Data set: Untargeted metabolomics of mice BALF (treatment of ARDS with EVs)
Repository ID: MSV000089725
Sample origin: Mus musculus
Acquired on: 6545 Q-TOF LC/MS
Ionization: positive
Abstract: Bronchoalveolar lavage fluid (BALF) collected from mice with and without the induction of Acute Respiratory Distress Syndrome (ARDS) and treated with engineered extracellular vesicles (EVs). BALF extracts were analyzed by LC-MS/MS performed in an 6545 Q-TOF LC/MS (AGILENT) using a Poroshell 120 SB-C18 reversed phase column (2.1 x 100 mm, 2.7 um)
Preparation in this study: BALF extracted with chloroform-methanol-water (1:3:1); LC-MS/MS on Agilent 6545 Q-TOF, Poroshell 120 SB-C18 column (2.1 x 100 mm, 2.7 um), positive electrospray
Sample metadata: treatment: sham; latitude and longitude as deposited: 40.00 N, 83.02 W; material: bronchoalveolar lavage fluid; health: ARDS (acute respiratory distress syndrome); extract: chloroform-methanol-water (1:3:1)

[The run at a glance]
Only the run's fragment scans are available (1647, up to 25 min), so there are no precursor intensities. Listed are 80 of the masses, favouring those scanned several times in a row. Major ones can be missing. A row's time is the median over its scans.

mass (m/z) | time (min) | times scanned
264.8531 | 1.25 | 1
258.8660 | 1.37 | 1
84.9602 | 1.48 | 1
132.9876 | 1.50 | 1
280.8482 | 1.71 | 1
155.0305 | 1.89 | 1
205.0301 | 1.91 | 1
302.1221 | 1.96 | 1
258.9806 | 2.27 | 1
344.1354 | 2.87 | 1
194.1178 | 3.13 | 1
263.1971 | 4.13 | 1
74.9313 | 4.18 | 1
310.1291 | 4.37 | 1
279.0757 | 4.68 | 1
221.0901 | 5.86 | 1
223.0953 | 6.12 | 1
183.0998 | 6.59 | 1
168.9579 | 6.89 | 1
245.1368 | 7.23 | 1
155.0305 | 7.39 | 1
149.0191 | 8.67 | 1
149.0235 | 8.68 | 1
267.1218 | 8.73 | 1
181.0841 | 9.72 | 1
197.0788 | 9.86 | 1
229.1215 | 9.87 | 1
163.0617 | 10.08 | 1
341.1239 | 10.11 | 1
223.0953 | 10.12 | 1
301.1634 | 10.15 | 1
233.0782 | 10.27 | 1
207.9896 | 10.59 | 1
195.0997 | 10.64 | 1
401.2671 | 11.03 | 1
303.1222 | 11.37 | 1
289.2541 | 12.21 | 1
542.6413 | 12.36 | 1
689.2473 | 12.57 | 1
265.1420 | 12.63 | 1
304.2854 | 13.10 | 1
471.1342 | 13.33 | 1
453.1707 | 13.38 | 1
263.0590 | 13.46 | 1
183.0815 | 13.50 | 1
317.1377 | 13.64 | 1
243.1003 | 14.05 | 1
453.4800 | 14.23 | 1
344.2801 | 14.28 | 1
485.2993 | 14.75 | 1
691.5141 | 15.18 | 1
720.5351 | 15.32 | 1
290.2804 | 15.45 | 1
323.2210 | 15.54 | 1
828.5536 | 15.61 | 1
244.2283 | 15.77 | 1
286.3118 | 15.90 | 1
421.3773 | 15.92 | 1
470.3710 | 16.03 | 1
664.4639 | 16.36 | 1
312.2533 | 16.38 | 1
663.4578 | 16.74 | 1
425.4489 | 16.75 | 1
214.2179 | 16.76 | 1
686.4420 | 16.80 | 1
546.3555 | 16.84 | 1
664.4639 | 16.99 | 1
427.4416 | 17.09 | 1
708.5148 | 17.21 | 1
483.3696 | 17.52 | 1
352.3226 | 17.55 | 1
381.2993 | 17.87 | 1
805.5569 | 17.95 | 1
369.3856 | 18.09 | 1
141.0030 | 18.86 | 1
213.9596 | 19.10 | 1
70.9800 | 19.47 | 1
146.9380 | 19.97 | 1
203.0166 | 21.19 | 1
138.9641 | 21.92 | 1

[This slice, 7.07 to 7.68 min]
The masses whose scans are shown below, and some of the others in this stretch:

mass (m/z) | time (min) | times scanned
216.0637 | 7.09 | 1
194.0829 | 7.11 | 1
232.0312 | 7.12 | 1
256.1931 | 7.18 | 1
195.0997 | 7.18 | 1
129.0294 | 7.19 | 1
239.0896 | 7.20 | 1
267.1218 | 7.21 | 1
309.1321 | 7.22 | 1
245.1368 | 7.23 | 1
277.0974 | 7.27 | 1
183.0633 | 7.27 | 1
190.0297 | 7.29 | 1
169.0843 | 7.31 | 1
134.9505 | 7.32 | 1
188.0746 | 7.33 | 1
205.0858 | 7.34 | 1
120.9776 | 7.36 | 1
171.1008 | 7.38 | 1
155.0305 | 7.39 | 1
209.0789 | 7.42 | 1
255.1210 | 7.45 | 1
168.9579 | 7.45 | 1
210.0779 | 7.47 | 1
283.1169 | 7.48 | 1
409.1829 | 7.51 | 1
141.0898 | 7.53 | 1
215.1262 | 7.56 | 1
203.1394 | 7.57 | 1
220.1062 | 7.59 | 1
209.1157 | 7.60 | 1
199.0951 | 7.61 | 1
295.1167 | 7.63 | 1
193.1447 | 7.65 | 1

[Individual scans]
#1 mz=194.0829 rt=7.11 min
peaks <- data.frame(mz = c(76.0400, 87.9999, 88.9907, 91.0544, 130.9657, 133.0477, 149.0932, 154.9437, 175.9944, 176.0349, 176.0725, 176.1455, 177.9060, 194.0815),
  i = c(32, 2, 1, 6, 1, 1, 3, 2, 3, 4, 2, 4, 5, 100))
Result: [M+H]+ of C10H11NO3; best candidate, uncertain: Phenylacetylglycine, O=C(O)CNC(=O)Cc1ccccc1. This scan alone may not settle the call.
Fragment ions: 76.0400: C2H6NO2+ loss of C8H6O; 91.0544: C7H7+ loss of C3H5NO3; 194.0815: C10H12NO3+ (precursor)
Structure candidates for C10H11NO3 [M+H]+, most likely first: 0.52 Phenylacetylglycine, O=C(O)CNC(=O)Cc1ccccc1; 0.48 none of these

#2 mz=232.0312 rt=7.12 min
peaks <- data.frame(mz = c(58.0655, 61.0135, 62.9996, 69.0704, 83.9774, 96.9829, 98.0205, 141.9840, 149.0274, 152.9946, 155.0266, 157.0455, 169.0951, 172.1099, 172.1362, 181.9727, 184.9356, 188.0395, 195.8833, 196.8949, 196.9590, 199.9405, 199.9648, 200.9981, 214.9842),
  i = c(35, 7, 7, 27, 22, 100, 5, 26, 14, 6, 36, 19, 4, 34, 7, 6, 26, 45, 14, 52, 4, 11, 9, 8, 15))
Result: No annotation.

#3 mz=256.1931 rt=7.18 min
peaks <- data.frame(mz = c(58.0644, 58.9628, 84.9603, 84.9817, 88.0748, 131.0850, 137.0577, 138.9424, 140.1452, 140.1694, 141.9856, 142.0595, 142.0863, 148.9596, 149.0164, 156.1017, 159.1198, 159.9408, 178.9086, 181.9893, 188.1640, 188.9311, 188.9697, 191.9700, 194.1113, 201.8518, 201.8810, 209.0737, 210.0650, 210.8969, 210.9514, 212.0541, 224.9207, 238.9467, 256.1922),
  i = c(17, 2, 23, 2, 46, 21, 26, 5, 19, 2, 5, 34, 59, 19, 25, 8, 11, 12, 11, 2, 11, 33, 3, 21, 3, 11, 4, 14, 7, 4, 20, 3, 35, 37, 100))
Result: No confident match or formula.

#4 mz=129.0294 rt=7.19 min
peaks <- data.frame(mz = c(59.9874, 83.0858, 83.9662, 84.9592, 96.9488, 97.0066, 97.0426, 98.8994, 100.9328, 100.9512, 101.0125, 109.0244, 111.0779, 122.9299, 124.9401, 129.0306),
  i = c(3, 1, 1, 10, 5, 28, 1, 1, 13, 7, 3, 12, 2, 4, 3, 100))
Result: Likely inorganic or metal-containing ion. This scan alone may not settle the call.

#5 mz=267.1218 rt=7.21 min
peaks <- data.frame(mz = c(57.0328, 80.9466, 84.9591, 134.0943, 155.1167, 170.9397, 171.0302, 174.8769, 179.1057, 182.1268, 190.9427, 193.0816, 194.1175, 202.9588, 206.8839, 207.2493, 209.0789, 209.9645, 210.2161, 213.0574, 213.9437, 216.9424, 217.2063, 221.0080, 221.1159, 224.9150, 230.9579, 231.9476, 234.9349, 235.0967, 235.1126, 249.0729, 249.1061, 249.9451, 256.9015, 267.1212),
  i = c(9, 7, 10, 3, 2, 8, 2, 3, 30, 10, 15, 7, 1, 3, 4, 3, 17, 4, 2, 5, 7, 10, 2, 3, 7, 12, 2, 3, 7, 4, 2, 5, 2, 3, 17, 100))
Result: Ion formula probably C12H20NaO5+. This spectrum alone may not be enough to confirm it.

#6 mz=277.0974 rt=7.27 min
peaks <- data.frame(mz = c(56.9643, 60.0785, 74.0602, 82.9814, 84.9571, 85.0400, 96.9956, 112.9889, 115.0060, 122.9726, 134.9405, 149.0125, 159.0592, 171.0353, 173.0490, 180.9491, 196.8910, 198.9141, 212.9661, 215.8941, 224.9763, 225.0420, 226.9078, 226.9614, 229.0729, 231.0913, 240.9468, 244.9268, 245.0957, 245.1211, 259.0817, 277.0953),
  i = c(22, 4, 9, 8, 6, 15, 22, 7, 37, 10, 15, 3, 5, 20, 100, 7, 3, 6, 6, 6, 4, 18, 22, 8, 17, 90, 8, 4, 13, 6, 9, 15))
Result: Reads as calcium adduct ion (CaC10H21O6+).

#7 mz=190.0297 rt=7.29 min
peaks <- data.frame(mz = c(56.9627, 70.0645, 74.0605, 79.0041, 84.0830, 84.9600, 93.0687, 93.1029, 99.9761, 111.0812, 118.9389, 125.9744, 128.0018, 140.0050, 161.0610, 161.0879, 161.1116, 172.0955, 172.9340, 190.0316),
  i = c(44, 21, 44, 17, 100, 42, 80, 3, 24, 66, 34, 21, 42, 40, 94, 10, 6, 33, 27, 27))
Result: No confident match or formula.

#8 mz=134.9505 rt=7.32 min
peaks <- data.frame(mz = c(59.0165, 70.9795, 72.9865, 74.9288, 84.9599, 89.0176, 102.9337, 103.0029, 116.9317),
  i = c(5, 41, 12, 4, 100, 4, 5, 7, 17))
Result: Likely inorganic or metal-containing ion.

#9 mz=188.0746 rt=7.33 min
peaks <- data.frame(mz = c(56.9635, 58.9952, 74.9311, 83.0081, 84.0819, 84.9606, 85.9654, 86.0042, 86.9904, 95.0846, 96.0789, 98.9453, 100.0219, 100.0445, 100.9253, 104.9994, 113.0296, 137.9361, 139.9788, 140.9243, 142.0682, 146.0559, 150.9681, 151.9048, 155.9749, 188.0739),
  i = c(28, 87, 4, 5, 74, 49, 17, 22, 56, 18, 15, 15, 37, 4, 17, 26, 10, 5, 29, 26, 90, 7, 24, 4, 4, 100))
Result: Likely formula C8H13NO2S ([M+H]+, ion C8H14NO2S+). Class: Carboxylic acids and derivatives.
Fragment ions: 58.9952: C2H3S+ loss of C6H11NO2; 84.0819: C5H10N+ loss of C3H4O2S; 86.9904: C3H3OS+ loss of C5H11NO; 100.0219: C4H6NS+ loss of C4H8O2; 142.0682: C7H12NS+ loss of CH2O2; 188.0739: C8H14NO2S+ (precursor)

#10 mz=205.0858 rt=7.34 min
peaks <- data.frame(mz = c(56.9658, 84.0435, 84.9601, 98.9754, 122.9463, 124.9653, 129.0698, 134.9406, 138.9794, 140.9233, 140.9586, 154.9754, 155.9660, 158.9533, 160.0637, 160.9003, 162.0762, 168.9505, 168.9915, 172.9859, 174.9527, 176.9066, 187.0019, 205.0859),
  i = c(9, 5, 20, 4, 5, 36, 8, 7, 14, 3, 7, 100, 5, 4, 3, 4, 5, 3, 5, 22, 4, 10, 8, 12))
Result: Likely inorganic or metal-containing ion.

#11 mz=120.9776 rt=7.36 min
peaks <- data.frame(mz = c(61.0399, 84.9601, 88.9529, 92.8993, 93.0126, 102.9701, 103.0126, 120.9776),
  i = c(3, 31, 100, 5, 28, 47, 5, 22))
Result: Likely inorganic or metal-containing ion.

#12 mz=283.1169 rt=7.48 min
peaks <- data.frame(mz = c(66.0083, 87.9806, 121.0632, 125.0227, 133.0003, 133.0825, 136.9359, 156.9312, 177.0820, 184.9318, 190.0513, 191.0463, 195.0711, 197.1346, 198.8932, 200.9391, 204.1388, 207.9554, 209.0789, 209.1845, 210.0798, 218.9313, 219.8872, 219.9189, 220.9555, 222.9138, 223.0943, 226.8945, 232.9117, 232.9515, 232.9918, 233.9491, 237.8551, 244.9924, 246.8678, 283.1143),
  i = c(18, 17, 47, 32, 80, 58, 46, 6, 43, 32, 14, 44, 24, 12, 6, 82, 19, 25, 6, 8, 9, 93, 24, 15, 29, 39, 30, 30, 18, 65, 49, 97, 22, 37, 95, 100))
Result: Neutral losses: C2H4O2 to 223.0943, C6H10O5 to 121.0632.

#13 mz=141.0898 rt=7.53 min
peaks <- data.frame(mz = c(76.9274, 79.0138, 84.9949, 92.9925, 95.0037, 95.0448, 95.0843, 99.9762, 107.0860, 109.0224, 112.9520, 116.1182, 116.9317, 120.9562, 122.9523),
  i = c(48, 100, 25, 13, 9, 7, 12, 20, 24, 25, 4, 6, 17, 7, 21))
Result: Neutral losses: CH2O2 to 95.0843.

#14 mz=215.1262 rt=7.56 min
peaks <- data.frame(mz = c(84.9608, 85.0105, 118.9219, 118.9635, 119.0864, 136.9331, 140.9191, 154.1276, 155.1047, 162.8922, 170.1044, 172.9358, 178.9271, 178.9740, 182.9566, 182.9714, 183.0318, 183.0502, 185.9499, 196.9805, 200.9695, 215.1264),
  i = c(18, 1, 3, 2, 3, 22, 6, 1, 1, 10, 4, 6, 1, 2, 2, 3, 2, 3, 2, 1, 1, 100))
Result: Neutral losses: CH3NO to 170.1044.

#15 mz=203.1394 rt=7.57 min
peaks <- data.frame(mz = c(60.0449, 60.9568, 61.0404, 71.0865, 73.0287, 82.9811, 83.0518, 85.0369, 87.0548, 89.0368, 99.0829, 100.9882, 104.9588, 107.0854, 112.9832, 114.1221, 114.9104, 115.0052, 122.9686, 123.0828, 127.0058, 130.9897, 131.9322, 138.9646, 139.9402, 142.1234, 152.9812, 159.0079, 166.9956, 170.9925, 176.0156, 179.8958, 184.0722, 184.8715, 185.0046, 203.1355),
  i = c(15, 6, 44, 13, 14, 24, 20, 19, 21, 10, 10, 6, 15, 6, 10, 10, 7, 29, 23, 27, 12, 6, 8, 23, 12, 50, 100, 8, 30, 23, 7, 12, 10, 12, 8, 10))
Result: Ion formula probably C9H19N2O3+. This spectrum alone may not be enough to confirm it. Some main peaks are unassigned, so the spectrum may be mixed.

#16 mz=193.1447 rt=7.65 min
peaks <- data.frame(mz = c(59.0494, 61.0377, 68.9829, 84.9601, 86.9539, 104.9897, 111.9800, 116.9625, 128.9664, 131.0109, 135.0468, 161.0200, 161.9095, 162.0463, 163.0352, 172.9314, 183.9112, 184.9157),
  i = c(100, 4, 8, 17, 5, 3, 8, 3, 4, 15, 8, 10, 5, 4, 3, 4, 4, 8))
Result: Ion formula probably C9H21O4+.
Fragment ions: 59.0494: C3H7O+ loss of C6H14O3

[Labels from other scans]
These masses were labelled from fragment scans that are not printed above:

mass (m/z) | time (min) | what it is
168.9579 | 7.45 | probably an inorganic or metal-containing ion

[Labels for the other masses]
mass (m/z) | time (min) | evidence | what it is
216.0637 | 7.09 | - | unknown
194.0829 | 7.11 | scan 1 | tentatively Phenylacetylglycine, C10H11NO3 [M+H]+
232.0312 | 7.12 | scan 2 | unknown
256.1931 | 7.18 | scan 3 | unknown
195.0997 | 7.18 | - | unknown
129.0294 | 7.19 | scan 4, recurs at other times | probably an inorganic or metal-containing ion (perhaps background, or a peak's tail)
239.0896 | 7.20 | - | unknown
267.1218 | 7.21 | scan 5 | tentatively C12H20NaO5+
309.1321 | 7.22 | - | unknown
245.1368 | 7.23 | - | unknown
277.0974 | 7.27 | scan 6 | probably a calcium adduct ion
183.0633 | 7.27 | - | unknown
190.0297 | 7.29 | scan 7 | unknown
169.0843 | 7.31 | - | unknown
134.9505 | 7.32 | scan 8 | probably an inorganic or metal-containing ion
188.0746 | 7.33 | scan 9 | probably C8H13NO2S [M+H]+
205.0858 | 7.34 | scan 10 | probably an inorganic or metal-containing ion
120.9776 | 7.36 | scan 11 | probably an inorganic or metal-containing ion
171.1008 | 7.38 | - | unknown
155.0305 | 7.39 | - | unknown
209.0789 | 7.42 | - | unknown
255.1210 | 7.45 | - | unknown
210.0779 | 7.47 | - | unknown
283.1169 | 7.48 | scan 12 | unknown
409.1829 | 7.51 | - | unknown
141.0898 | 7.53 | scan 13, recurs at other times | unknown (perhaps background, or a peak's tail)
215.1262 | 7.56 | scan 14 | unknown
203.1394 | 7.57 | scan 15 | tentatively C9H19N2O3+ (the spectrum may be mixed)
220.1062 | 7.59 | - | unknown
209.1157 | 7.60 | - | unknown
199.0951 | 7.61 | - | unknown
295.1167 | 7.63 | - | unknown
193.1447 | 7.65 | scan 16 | tentatively C9H21O4+